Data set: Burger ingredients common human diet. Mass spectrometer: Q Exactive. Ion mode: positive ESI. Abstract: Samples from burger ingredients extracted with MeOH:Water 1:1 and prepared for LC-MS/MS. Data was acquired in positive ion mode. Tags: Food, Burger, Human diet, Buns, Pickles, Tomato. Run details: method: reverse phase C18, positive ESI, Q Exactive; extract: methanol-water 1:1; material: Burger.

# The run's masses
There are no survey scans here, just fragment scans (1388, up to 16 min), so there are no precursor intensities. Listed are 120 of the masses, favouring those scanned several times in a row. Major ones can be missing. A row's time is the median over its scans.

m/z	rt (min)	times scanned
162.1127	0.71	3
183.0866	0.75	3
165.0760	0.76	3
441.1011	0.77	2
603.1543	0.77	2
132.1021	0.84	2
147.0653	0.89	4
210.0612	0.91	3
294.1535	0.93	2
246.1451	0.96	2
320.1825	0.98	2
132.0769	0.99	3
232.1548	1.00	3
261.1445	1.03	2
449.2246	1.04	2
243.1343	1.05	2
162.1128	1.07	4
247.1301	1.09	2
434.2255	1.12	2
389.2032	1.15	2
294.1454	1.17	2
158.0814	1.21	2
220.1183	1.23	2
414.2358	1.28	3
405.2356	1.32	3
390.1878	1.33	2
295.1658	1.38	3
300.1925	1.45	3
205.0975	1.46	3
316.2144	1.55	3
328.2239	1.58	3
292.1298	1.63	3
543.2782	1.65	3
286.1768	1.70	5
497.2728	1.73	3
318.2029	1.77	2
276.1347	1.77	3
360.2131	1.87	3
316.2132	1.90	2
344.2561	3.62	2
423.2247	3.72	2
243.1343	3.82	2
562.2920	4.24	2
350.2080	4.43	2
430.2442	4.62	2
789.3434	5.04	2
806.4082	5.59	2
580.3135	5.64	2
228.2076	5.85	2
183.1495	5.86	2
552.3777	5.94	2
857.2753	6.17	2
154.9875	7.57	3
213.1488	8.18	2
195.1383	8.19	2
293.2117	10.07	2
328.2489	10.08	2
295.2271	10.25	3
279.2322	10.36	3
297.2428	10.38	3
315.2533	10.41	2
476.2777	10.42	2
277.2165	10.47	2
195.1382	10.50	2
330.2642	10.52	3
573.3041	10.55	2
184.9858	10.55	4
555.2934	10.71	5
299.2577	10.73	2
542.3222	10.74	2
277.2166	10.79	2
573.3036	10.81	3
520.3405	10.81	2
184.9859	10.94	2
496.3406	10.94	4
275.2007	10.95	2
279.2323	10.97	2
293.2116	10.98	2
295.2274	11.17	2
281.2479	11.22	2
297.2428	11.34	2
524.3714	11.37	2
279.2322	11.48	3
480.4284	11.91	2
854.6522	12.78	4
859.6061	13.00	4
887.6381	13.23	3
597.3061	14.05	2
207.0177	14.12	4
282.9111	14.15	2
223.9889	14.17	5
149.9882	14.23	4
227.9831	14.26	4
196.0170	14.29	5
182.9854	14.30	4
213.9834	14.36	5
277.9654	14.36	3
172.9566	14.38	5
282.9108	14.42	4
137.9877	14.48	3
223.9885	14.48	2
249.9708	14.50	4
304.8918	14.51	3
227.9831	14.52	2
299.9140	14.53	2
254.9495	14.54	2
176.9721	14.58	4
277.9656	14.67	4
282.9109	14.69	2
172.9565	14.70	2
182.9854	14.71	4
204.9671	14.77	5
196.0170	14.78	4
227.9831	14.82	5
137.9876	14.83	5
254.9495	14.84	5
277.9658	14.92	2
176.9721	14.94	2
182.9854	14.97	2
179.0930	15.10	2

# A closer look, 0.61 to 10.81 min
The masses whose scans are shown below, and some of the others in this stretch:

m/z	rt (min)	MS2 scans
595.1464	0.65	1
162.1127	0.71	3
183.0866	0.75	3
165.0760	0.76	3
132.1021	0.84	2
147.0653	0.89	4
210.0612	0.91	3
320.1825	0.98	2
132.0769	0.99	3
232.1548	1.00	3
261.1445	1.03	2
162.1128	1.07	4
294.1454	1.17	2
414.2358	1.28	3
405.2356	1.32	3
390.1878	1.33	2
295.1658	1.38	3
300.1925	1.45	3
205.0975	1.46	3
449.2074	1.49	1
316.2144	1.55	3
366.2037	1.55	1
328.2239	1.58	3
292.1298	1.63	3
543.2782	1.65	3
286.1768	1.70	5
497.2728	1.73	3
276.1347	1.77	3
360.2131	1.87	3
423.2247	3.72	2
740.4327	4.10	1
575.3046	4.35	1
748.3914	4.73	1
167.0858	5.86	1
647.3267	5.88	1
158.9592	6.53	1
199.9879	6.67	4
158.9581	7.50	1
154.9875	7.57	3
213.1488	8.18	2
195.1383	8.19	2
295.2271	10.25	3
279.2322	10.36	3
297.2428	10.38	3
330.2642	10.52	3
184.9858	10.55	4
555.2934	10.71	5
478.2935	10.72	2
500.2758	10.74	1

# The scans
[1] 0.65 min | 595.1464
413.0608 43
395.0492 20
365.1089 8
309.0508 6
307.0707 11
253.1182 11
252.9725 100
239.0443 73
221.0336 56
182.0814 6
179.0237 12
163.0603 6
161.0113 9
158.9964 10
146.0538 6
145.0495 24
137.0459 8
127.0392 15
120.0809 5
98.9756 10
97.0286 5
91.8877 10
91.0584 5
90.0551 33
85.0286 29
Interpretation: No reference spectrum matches. No confident formula. By mass alone: 163.0603 C6H11O5+, 137.0459 C5H5N4O+, 127.0392 C6H7O3+, 120.0809 C8H10N+, 97.0286 C5H5O2+, 90.0551 C3H8NO2+, 85.0286 C4H5O2+.

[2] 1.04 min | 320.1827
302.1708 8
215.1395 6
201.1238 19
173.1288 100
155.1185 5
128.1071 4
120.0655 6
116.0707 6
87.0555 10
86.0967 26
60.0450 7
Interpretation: Likely formula C13H25N3O6 ([M+H]+, ion C13H26N3O6+). Confidence 0.97. Class: Polypeptides.
Peak formulas, by exact mass: m/z 60.0450 C2H6NO+ | m/z 86.0967 C5H12N+ | m/z 87.0555 C3H7N2O+ | m/z 116.0707 C5H10NO2+ | m/z 120.0655 C4H10NO3+ | m/z 128.1071 C7H14NO+ | m/z 155.1185 C8H15N2O+ | m/z 173.1288 C8H17N2O2+ | m/z 201.1238 C9H17N2O3+ | m/z 215.1395 C10H19N2O3+ | m/z 302.1708 C13H24N3O5+ loss of H2O

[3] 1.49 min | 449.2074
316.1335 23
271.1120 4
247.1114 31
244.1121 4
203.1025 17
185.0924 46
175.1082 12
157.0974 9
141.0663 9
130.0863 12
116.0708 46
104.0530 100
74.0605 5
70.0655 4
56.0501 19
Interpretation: Tentatively CSCCC(NC(=O)C(NC(=O)C(N)C(C)O)C(C)O)C(=O)N1CCCC1C(=O)O or a related isomer (C18H32N4O7S, [M+H]+). Confidence 0.56. Class: Carboxylic acids and derivatives.
Peak formulas, by exact mass: m/z 56.0501 C3H6N+ | m/z 70.0655 C4H8N+ | m/z 74.0605 C3H8NO+ | m/z 104.0530 C4H10NS+ | m/z 116.0708 C5H10NO2+ | m/z 130.0863 C6H12NO2+ | m/z 141.0663 C6H9N2O2+ | m/z 157.0974 C7H13N2O2+ | m/z 175.1082 C7H15N2O3+ | m/z 185.0924 C8H13N2O3+ | m/z 203.1025 C8H15N2O4+ | m/z 247.1114 C10H19N2O3S+ | m/z 271.1120 C12H19N2O3S+ | m/z 316.1335 C13H22N3O4S+

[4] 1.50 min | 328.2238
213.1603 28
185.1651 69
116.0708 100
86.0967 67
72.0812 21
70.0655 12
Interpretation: Likely formula C16H29N3O4 ([M+H]+, ion C16H30N3O4+). Confidence 0.99. Class: Carboxylic acids and derivatives.
Peak formulas, by exact mass: m/z 70.0655 C4H8N+ | m/z 72.0812 C4H10N+ | m/z 86.0967 C5H12N+ | m/z 116.0708 C5H10NO2+ | m/z 185.1651 C10H21N2O+ | m/z 213.1603 C11H21N2O2+
Possible structures for C16H29N3O4 [M+H]+ (probability): Ile-Val-Pro, CCC(C)C(N)C(=O)NC(C(=O)N1CCCC1C(=O)O)C(C)C (10%) | Val-Ile-Pro, CCC(C)C(NC(=O)C(N)C(C)C)C(=O)N1CCCC1C(=O)O (8%) | Leu-Val-Pro, CC(C)CC(N)C(=O)NC(C(=O)N1CCCC1C(=O)O)C(C)C (6%) | Val-Leu-Pro, CC(C)CC(NC(=O)C(N)C(C)C)C(=O)N1CCCC1C(=O)O (4%) | other (72%)

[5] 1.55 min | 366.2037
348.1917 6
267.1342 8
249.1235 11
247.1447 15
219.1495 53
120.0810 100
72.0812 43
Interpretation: Tentatively Val-Phe-Thr, CC(C)C(N)C(=O)NC(Cc1ccccc1)C(=O)NC(C(=O)O)C(C)O or a related isomer (C18H27N3O5, [M+H]+). Confidence 0.67. Class: Polypeptides.
Peak formulas, by exact mass: m/z 72.0812 C4H10N+ | m/z 120.0810 C8H10N+ | m/z 219.1495 C13H19N2O+ | m/z 247.1447 C14H19N2O2+ | m/z 249.1235 C13H17N2O3+ | m/z 267.1342 C13H19N2O4+ loss of C5H9NO | m/z 348.1917 C18H26N3O4+ loss of H2O

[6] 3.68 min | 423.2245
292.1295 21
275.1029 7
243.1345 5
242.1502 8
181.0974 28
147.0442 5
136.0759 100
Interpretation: Tentatively Tyr-Gln-Leu, CC(C)CC(NC(=O)C(CCC(N)=O)NC(=O)C(N)Cc1ccc(O)cc1)C(=O)O or a related isomer (C20H30N4O6, [M+H]+). Confidence 0.52. Class: Carboxylic acids and derivatives.
Peak formulas, by exact mass: m/z 136.0759 C8H10NO+ | m/z 147.0442 C9H7O2+ | m/z 181.0974 C9H13N2O2+ | m/z 242.1502 C11H20N3O3+ | m/z 243.1345 C11H19N2O4+ | m/z 275.1029 C14H15N2O4+ | m/z 292.1295 C14H18N3O4+
Possible structures for C20H30N4O6 [M+H]+ (probability): Tyr-Gln-Leu, CC(C)CC(NC(=O)C(CCC(N)=O)NC(=O)C(N)Cc1ccc(O)cc1)C(=O)O (34%) | Tyr-Gln-Ile, CCC(C)C(NC(=O)C(CCC(N)=O)NC(=O)C(N)Cc1ccc(O)cc1)C(=O)O (11%) | other (55%)

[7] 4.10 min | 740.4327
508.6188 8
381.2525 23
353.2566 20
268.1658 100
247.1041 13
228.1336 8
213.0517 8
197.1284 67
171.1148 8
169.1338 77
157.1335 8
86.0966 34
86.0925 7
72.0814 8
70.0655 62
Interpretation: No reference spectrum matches. No confident formula. By mass alone: 169.1338 C9H17N2O+, 157.1335 C8H17N2O+, 86.0966 C5H12N+, 72.0814 C4H10N+, 70.0655 C4H8N+. Often a marker: 86.0966 (leucine or isoleucine immonium), 70.0655 (proline immonium); isomers are possible.

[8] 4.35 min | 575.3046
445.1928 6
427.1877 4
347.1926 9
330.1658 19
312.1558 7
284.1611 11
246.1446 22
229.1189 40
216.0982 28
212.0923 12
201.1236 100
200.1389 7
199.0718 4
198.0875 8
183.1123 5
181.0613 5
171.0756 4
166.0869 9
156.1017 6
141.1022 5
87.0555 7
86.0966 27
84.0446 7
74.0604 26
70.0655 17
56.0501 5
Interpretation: Ion formula probably C24H43N6O10+. Confidence 0.78.
Peak formulas, by exact mass: m/z 56.0501 C3H6N+ | m/z 70.0655 C4H8N+ | m/z 74.0604 C3H8NO+ | m/z 84.0446 C4H6NO+ | m/z 86.0966 C5H12N+ | m/z 87.0555 C3H7N2O+ | m/z 141.1022 C7H13N2O+ | m/z 156.1017 C8H14NO2+ | m/z 166.0869 C9H12NO2+ | m/z 181.0613 C8H9N2O3+ | m/z 183.1123 C9H15N2O2+ | m/z 198.0875 C8H12N3O3+ | m/z 199.0718 C8H11N2O4+ | m/z 200.1389 C9H18N3O2+ | m/z 201.1236 C9H17N2O3+ | m/z 212.0923 C10H14NO4+ | m/z 216.0982 C8H14N3O4+ | m/z 229.1189 C10H17N2O4+ | m/z 246.1446 C10H20N3O4+ | m/z 284.1611 C13H22N3O4+ | m/z 312.1558 C14H22N3O5+ | m/z 330.1658 C14H24N3O6+ | m/z 347.1926 C14H27N4O6+ | m/z 445.1928 C18H29N4O9+
Possible structures for C24H42N6O10 [M+H]+ (probability): CC(C)CC(N)C(=O)NC(CC(C)C)C(=O)NC(CC(=O)O)C(=O)NC(CO)C(=O)NC(CCC(N)=O)C(=O)O (12%) | CCC(C)C(N)C(=O)NC(CC(=O)O)C(=O)NC(C(=O)NC(CC(N)=O)C(=O)NC(C(=O)O)C(C)CC)C(C)O (in silico) (4%) | other (84%)

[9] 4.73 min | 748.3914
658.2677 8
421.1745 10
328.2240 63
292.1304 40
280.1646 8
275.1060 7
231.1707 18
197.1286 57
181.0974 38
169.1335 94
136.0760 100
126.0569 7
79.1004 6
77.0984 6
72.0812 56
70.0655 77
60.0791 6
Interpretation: Tentatively CC(C)CC(NC(=O)C(NC(=O)C1CCCN1C(=O)C(CCC(=O)O)NC(=O)C(CCC(N)=O)NC(=O)C(N)Cc1ccc(O)cc1)C(C)C)C(=O)O or a related isomer (C35H53N7O11, [M+H]+). Confidence 0.53. Class: Carboxylic acids and derivatives.
Peak formulas, by exact mass: m/z 70.0655 C4H8N+ | m/z 72.0812 C4H10N+ | m/z 136.0760 C8H10NO+ | m/z 169.1335 C9H17N2O+ | m/z 181.0974 C9H13N2O2+ | m/z 197.1286 C10H17N2O2+ | m/z 231.1707 C11H23N2O3+

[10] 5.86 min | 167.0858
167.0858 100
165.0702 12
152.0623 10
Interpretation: The ion is C13H11+.

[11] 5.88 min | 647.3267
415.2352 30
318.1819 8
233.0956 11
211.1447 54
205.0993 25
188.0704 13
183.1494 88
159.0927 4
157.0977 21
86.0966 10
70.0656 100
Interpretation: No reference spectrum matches. No confident formula. By mass alone: 157.0977 C7H13N2O2+, 86.0966 C5H12N+, 70.0656 C4H8N+. Often a marker: 70.0656 (proline immonium); isomers are possible.

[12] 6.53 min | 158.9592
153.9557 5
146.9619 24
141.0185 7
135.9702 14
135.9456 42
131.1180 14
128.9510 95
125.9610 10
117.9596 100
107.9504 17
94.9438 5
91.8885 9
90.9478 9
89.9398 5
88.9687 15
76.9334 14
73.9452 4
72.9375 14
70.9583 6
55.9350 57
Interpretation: Likely inorganic or metal-containing ion. Confidence 0.80.

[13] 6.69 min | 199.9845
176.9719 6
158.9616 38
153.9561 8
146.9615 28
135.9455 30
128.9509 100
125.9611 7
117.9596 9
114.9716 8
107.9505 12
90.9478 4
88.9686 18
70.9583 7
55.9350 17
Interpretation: Likely inorganic or metal-containing ion. Confidence 0.80.

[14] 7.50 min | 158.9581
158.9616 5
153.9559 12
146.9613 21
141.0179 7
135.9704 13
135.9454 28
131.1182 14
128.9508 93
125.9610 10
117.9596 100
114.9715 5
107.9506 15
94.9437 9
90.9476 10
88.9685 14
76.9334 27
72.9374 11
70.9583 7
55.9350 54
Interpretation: Likely inorganic or metal-containing ion. Confidence 0.80.

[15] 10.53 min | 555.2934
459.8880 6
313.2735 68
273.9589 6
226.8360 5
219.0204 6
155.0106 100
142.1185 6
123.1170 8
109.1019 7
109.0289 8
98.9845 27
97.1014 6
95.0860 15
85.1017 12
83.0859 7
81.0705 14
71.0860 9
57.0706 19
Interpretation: Probably LPI 16:0, C25H49O12P, as [M+H-H2O]+. Confidence 0.81.
Peak formulas, by exact mass: m/z 57.0706 C4H9+ | m/z 71.0860 C5H11+ | m/z 81.0705 C6H9+ | m/z 83.0859 C6H11+ | m/z 85.1017 C6H13+ | m/z 95.0860 C7H11+ | m/z 97.1014 C7H13+ | m/z 98.9845 H4O4P+ | m/z 109.0289 C6H5O2+ | m/z 109.1019 C8H13+ | m/z 123.1170 C9H15+ | m/z 155.0106 C3H8O5P+ | m/z 219.0204 C11H8O3P+ | m/z 313.2735 C19H37O3+

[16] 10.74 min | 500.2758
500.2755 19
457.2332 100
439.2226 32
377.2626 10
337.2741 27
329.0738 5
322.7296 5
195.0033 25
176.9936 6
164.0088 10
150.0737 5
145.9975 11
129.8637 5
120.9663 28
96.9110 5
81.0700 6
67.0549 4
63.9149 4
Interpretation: A weak lead: LPE 18:2, C23H44NO7P, [M+Na]+. Confidence 0.52.
Peak formulas, by exact mass: m/z 67.0549 C5H7+ | m/z 81.0700 C6H9+ | m/z 145.9975 C2H6NNaO3P+ | m/z 164.0088 C2H8NNaO4P+ | m/z 176.9936 C3H7NaO5P+ | m/z 195.0033 C3H9NaO6P+ | m/z 337.2741 C21H37O3+ | m/z 439.2226 C21H37NaO6P+ loss of C2H7NO | m/z 457.2332 C21H39NaO7P+ loss of C2H5N | m/z 500.2755 C23H44NNaO7P+ (precursor)

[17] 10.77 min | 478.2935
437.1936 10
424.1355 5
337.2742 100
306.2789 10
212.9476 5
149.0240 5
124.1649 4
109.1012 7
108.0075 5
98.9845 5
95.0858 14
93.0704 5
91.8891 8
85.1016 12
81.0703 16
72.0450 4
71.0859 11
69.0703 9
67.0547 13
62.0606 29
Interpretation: Comes out with scan 16, and the two masses fit one molecule, C23H44NO7P, as [M+Na]+ there and [M+H]+ here. Lipid: LPE 18:2 (C23H44NO7P, [M+H]+).
Peak formulas, by exact mass: m/z 62.0606 C2H8NO+ | m/z 67.0547 C5H7+ | m/z 69.0703 C5H9+ | m/z 71.0859 C5H11+ | m/z 72.0450 C3H6NO+ | m/z 81.0703 C6H9+ | m/z 85.1016 C6H13+ | m/z 93.0704 C7H9+ | m/z 95.0858 C7H11+ | m/z 98.9845 H4O4P+ | m/z 109.1012 C8H13+ | m/z 149.0240 C8H5O3+ | m/z 306.2789 C20H36NO+ | m/z 337.2742 C21H37O3+

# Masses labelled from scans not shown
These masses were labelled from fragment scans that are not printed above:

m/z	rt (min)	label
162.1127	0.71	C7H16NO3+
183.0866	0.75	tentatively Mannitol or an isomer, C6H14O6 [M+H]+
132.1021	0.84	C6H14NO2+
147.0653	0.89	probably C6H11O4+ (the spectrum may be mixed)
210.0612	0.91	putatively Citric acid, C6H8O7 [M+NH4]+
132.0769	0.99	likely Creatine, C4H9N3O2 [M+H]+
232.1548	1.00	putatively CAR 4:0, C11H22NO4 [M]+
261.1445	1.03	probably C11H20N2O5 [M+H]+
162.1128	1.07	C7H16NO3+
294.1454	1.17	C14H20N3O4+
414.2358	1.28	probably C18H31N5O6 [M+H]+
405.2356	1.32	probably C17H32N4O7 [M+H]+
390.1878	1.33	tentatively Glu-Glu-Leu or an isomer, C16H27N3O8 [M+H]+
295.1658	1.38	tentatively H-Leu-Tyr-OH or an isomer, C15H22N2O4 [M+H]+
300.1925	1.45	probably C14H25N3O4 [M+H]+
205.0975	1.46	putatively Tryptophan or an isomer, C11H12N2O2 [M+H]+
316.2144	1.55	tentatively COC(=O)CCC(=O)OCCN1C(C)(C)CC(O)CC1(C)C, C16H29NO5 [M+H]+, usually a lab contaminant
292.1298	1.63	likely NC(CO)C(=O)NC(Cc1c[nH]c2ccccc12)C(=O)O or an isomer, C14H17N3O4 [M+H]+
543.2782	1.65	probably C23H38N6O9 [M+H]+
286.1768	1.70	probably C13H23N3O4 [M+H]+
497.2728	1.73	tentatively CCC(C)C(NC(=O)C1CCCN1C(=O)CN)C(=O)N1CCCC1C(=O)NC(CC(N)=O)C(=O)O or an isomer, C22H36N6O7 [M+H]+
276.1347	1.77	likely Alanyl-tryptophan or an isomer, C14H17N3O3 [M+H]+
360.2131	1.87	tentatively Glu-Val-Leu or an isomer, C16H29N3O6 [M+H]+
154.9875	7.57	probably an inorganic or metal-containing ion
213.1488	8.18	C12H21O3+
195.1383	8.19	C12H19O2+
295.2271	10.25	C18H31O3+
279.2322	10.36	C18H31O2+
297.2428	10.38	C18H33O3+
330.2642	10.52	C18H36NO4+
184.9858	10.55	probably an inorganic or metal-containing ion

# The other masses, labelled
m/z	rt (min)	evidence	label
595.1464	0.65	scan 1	unassigned
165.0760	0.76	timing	probably [M+H-H2O]+ of the molecule that gives 183.0866 (tentatively Mannitol or an isomer)
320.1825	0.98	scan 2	probably C13H25N3O6 [M+H]+
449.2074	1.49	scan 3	tentatively CSCCC(NC(=O)C(NC(=O)C(N)C(C)O)C(C)O)C(=O)N1CCCC1C(=O)O or an isomer, C18H32N4O7S [M+H]+
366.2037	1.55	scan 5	tentatively Val-Phe-Thr or an isomer, C18H27N3O5 [M+H]+
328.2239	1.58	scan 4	probably C16H29N3O4 [M+H]+
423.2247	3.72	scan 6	tentatively Tyr-Gln-Leu or an isomer, C20H30N4O6 [M+H]+
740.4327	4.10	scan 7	unassigned
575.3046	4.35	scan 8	tentatively C24H43N6O10+
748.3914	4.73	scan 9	tentatively CC(C)CC(NC(=O)C(NC(=O)C1CCCN1C(=O)C(CCC(=O)O)NC(=O)C(CCC(N)=O)NC(=O)C(N)Cc1ccc(O)cc1)C(C)C)C(=O)O or an isomer, C35H53N7O11 [M+H]+
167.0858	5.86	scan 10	probably C13H11+
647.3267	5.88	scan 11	unassigned
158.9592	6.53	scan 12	probably an inorganic or metal-containing ion
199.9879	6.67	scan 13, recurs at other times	probably an inorganic or metal-containing ion (perhaps background, or a peak's tail)
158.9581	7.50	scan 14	probably an inorganic or metal-containing ion
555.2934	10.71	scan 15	likely LPI 16:0, C25H49O12P [M+H-H2O]+
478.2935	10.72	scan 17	LPE 18:2, C23H44NO7P [M+H]+
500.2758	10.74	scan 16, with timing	probably [M+Na]+ of the molecule that gives 478.2935 (LPE 18:2)

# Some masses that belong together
- At 0.75 min, 2 masses probably come from one molecule, tentatively Mannitol or an isomer (C6H14O6): 183.0866 [M+H]+ and 165.0760 [M+H-H2O]+.
- At 10.72 min, 2 masses probably come from one molecule, LPE 18:2 (C23H44NO7P): 478.2935 [M+H]+ and 500.2758 [M+Na]+.